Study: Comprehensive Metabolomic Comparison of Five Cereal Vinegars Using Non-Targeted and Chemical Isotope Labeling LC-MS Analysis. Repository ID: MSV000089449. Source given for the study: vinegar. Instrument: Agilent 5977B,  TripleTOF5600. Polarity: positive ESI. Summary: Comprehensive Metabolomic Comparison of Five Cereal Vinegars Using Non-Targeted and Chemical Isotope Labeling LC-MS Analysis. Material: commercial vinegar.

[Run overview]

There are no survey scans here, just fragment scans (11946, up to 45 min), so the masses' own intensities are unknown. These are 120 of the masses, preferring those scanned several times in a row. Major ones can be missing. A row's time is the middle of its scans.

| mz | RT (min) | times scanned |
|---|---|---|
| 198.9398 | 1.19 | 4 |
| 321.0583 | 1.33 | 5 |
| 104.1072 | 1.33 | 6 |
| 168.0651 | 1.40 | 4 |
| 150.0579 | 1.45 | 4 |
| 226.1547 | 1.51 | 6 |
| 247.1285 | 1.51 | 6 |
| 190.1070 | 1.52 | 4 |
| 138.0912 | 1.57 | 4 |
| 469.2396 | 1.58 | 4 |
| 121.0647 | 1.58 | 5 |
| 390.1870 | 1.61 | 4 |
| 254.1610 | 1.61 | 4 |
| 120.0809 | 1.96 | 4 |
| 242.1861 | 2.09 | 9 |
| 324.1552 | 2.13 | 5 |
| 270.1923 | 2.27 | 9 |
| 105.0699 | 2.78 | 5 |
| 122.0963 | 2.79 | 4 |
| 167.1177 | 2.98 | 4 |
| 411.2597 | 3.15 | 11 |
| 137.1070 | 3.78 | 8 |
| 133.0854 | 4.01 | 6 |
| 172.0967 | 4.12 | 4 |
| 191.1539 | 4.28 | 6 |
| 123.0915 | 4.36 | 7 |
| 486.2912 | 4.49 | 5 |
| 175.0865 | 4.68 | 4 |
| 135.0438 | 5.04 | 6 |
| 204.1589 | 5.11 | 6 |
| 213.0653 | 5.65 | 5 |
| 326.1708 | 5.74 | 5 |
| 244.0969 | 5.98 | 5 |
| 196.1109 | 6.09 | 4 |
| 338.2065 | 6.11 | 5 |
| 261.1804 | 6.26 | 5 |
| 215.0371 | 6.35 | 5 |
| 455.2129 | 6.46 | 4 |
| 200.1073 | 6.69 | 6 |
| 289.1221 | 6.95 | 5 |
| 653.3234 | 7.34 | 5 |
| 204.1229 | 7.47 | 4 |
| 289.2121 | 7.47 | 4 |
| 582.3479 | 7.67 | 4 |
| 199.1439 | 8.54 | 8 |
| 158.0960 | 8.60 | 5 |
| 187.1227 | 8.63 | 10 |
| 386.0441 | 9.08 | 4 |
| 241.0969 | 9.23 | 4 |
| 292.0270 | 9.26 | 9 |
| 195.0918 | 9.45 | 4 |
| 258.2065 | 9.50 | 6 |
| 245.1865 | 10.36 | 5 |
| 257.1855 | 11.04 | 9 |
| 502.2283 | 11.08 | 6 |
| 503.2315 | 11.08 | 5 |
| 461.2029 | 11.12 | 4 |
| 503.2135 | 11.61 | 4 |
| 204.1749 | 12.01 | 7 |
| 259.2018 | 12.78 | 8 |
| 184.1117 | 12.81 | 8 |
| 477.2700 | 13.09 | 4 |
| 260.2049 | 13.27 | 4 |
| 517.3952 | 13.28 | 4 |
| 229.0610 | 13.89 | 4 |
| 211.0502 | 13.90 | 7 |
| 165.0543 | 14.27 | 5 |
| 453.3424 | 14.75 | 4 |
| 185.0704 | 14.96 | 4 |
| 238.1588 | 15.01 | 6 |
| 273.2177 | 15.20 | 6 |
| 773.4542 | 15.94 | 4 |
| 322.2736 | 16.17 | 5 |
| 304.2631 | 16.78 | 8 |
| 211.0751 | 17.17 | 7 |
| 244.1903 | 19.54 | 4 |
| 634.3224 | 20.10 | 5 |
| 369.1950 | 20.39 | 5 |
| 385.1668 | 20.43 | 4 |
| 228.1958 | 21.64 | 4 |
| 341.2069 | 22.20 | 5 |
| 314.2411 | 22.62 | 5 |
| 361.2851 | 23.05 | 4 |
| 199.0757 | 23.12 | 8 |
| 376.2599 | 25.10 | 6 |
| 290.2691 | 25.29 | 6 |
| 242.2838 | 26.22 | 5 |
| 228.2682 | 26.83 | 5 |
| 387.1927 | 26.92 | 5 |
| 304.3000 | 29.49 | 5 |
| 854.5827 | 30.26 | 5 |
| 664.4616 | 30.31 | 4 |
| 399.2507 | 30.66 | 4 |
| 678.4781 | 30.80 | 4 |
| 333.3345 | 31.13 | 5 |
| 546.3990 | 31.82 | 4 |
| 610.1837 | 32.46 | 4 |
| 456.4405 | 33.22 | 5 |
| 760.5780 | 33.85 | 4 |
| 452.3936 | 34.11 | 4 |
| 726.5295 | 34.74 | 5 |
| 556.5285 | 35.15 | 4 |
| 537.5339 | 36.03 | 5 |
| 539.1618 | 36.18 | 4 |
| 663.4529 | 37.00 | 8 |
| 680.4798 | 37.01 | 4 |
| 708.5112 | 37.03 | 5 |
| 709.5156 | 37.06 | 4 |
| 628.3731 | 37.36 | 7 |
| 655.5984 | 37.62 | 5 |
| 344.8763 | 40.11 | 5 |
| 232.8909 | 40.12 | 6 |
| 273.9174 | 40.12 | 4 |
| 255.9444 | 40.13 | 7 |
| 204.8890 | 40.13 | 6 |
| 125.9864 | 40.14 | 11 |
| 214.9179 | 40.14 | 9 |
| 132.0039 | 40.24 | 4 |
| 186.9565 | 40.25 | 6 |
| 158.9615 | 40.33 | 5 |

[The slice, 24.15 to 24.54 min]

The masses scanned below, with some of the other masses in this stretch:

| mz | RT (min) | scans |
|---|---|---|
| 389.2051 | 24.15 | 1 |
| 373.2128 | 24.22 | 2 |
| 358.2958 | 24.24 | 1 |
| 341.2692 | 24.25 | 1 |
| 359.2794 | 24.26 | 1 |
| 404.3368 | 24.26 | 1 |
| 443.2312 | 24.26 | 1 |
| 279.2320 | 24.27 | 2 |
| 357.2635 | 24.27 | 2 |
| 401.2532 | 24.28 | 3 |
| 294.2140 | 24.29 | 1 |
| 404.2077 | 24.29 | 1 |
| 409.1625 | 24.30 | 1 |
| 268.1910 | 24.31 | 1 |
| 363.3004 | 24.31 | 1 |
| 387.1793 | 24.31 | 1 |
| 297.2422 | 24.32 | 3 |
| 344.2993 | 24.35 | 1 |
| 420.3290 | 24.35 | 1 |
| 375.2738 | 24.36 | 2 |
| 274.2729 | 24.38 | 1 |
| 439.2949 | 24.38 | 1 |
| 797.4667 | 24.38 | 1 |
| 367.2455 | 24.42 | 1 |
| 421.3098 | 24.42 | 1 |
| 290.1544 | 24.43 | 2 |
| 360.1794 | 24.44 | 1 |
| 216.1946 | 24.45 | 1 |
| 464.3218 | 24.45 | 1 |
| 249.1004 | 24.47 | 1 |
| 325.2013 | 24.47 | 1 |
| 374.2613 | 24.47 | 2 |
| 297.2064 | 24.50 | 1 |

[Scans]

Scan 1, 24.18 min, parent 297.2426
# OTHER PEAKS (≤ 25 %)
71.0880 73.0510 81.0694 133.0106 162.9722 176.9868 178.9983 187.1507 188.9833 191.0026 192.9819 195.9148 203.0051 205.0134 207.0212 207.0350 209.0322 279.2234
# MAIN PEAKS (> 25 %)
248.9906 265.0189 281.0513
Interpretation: Likely siloxane background ion.

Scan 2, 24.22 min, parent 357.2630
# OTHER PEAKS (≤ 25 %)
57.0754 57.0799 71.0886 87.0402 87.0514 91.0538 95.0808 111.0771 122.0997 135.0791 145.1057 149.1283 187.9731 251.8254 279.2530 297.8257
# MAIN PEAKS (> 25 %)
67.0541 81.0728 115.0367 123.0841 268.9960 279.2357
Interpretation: Ion formula probably C20H37O5+. This scan alone may not settle the call. Much of the strong signal is not assigned to this ion.

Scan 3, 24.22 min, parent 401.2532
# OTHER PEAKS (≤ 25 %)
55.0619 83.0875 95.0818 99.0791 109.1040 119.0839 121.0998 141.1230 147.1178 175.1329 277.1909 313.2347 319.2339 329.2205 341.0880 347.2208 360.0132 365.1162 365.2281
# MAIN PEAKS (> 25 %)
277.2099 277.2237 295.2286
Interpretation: Ion formula probably C21H37O7+.

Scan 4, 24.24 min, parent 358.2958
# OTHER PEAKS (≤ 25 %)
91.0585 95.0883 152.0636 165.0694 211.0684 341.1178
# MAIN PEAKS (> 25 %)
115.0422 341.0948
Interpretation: Ion formula probably C20H40NO4+. Another ion of the same compound would help confirm this. Much of the strong signal is not assigned to this ion.

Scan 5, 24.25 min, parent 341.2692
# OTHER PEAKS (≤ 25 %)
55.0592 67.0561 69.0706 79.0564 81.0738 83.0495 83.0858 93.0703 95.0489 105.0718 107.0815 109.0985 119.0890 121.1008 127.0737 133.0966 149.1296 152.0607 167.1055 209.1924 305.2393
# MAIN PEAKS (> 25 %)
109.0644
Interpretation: Composition C20H37O4+; not identified further.
Peaks:
121.1008 C9H13+
109.0644 C7H9O+
95.0489 C6H7O+
93.0703 C7H9+
83.0858 C6H11+
83.0495 C5H7O+
69.0706 C5H9+

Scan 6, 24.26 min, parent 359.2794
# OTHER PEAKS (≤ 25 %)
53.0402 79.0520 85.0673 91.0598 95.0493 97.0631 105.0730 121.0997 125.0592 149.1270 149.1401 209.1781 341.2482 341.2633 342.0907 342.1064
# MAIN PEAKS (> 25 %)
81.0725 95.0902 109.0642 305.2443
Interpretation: Ion formula probably C20H39O5+. Another ion of the same compound would help confirm this.

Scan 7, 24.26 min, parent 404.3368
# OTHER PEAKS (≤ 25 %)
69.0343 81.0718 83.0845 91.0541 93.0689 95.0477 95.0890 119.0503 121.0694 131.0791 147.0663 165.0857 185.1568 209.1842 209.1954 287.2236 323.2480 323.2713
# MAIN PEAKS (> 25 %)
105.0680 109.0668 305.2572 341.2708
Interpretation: By mass alone: 91.0541 C7H7+, 69.0343 C4H5O+. No formula scored well. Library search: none.

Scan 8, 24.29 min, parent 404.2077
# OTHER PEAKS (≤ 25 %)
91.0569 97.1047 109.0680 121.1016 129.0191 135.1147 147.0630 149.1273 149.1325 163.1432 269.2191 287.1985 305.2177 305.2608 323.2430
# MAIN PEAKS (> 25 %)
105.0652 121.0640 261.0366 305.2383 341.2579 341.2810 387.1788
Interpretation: By mass alone: 149.1325 C11H17+, 121.1016 C9H13+, 105.0652 C3H9N2O2+. No formula scored well. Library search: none.

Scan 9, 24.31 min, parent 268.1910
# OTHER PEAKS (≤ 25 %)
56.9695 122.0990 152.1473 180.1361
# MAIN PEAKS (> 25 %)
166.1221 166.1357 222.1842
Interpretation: C15H26NO3+; most likely C15H25NO3 as [M+H]+. No structure assigned.
Peaks:
222.1842 C14H24NO+ (loss of CH2O2)
166.1221 C10H16NO+

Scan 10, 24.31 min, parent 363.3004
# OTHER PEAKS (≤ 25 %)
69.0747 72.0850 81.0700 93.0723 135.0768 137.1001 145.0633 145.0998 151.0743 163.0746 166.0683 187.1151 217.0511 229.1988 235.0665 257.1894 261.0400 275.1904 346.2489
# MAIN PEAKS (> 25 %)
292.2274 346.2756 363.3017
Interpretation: Ion formula probably C22H39N2O2+. Another ion of the same compound would help confirm this.
Peaks:
363.3017 precursor
346.2756 C22H36NO2+ (loss of NH3)
292.2274 C18H30NO2+ (loss of C4H9N)
163.0746 C10H11O2+
81.0700 C6H9+

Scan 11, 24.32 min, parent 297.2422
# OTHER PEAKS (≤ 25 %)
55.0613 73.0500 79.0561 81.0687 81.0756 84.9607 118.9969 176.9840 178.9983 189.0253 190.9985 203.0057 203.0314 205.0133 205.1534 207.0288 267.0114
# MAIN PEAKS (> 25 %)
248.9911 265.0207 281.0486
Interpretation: Likely siloxane background ion.

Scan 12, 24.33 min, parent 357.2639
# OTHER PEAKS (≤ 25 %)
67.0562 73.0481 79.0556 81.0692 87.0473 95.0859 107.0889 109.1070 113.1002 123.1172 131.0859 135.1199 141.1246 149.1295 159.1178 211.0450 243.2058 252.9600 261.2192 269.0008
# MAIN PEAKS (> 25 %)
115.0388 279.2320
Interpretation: Ion formula probably C20H37O5+.
Peaks:
279.2320 C18H31O2+ (loss of C2H6O3)
159.1178 C12H15+
131.0859 C10H11+
123.1172 C9H15+
115.0388 C5H7O3+
95.0859 C7H11+
81.0692 C6H9+
79.0556 C6H7+

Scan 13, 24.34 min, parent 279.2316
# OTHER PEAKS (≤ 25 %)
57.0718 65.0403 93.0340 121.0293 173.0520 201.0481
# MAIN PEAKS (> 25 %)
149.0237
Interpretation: Ion formula probably C18H31O2+. The call may need more than this one scan. Much of the strong signal is not assigned to this ion.

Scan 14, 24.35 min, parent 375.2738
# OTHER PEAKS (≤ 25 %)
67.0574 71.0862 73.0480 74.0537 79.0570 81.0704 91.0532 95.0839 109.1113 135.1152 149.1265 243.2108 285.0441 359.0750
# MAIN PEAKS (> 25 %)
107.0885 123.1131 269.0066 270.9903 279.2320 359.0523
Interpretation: Ion formula probably C20H39O6+. Another ion of the same compound would help confirm this. Much of the strong signal is not assigned to this ion.

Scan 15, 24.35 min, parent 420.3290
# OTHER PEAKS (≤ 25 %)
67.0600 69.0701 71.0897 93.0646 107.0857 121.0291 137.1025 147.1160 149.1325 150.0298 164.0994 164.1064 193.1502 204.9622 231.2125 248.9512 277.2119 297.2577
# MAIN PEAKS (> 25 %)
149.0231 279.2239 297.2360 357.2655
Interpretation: By mass alone: 149.1325 C11H17+, 69.0701 C5H9+. No formula scored well. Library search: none.

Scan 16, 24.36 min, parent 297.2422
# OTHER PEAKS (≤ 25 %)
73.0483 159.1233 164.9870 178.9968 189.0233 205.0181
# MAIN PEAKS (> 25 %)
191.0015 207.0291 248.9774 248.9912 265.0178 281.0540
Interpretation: Likely siloxane background ion.

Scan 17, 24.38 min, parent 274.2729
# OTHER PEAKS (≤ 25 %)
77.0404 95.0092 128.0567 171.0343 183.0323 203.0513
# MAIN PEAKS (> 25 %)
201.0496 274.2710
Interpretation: Ion formula probably C16H36NO2+. Much of the strong signal is not assigned to this ion.

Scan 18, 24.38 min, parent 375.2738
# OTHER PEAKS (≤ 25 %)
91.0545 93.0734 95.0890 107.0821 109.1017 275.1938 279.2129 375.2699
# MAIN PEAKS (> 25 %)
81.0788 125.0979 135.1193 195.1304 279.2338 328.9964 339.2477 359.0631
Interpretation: Ion formula probably C20H39O6+. Another ion of the same compound would help confirm this.

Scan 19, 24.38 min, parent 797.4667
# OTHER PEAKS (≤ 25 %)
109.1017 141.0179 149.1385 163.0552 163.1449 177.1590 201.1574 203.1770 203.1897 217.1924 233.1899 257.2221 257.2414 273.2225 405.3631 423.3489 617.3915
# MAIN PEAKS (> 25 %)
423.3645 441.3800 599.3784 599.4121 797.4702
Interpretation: C42H69O14+; most likely C42H68O14 as [M+H]+. No structure assigned.
Peaks:
797.4702 precursor
617.3915 C32H57O11+
599.4121 C40H55O4+
599.3784 C32H55O10+
423.3645 C30H47O+
423.3489 C26H47O4+
273.2225 C19H29O+
233.1899 C16H25O+
163.0552 C13H7+
141.0179 C6H5O4+
Possible structures for C42H68O14 [M+H]+ (probability):
Soyasaponin III, CC1(C)CC(O)C2(C)CCC3(C)C(=CCC4C5(C)CCC(OC6OC(C(=O)O)C(O)C(O)C6OC6OC(CO)C(O)C(O)C6O)C(C)(CO)C5CCC43C)C2C1, p=0.15
something else, p=0.85

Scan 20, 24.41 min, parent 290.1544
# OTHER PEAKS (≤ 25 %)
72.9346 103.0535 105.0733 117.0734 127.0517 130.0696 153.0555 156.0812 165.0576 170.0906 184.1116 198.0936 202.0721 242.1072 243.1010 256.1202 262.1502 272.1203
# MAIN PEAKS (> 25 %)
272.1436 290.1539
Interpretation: Losses from the precursor: H2O to 272.1436. Tentative formulas, best first: C20H20NO+ 0.91. Top candidate: [M+H]+ of C20H19NO. Assuming C20H20NO+: peaks explained: 272.1436 C20H18N+, 156.0812 C11H10N+. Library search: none.

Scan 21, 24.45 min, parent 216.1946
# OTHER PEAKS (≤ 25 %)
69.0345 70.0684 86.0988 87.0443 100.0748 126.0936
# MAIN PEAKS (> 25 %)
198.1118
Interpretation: By mass alone: 87.0443 C4H7O2+. No formula scored well. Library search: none.

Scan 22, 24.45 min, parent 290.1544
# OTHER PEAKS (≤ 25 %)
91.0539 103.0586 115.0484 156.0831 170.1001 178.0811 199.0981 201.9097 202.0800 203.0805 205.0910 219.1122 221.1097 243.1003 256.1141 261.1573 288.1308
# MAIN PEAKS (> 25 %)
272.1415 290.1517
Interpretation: Tentative formulas, best first: C12H24N3O3S+ 0.19. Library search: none.

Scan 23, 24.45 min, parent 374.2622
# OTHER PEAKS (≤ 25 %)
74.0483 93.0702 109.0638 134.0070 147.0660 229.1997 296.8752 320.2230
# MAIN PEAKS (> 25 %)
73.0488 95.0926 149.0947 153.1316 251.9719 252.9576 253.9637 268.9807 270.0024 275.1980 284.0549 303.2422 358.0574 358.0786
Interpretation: By mass alone: 93.0702 C7H9+. No formula scored well. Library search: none.

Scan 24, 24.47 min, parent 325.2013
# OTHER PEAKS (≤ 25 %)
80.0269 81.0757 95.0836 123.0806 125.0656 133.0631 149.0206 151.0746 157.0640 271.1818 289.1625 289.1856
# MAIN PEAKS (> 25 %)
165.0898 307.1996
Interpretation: Tentative formulas, best first: C19H25N4O+ 0.22. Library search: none.

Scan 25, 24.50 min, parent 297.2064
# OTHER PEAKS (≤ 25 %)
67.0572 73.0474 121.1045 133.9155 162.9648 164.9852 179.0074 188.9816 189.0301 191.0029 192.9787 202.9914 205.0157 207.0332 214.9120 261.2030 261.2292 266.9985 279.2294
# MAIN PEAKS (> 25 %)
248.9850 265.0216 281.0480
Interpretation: Likely siloxane background ion.

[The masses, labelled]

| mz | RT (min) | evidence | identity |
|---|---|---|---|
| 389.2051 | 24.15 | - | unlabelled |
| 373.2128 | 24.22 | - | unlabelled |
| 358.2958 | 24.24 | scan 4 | tentatively C20H40NO4+ (the spectrum may be mixed) |
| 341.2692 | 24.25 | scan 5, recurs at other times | C20H37O4+ (perhaps background, or a peak's tail) |
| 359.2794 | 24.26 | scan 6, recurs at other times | tentatively C20H39O5+ (perhaps background, or a peak's tail) |
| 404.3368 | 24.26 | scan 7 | unlabelled |
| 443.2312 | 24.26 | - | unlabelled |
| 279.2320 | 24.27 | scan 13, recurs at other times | tentatively C18H31O2+ (the spectrum may be mixed) (perhaps background, or a peak's tail) |
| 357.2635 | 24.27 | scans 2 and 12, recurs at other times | tentatively C20H37O5+ (the spectrum may be mixed) (perhaps background, or a peak's tail) |
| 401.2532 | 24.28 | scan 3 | tentatively C21H37O7+ |
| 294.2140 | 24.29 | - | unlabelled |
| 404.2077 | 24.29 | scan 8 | unlabelled |
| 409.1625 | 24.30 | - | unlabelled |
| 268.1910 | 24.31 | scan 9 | probably C15H25NO3 [M+H]+ |
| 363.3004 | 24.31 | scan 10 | tentatively C22H39N2O2+ |
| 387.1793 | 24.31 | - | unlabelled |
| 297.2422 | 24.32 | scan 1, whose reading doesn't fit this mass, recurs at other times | unlabelled (perhaps background, or a peak's tail) |
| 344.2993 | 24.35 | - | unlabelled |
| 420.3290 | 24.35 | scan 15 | unlabelled |
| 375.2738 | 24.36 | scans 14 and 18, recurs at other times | tentatively C20H39O6+ (the spectrum may be mixed) (perhaps background, or a peak's tail) |
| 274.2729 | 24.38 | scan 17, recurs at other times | tentatively C16H36NO2+ (the spectrum may be mixed) (perhaps background, or a peak's tail) |
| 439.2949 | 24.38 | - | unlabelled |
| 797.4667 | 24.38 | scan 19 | probably C42H68O14 [M+H]+ |
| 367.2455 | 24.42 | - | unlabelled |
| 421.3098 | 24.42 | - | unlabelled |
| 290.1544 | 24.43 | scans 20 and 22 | unlabelled |
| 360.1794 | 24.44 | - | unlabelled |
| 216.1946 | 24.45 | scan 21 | unlabelled |
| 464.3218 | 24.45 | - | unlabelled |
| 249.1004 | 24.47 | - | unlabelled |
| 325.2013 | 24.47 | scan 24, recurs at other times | unlabelled (perhaps background, or a peak's tail) |
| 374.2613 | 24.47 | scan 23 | unlabelled |
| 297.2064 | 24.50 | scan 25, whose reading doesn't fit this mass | unlabelled |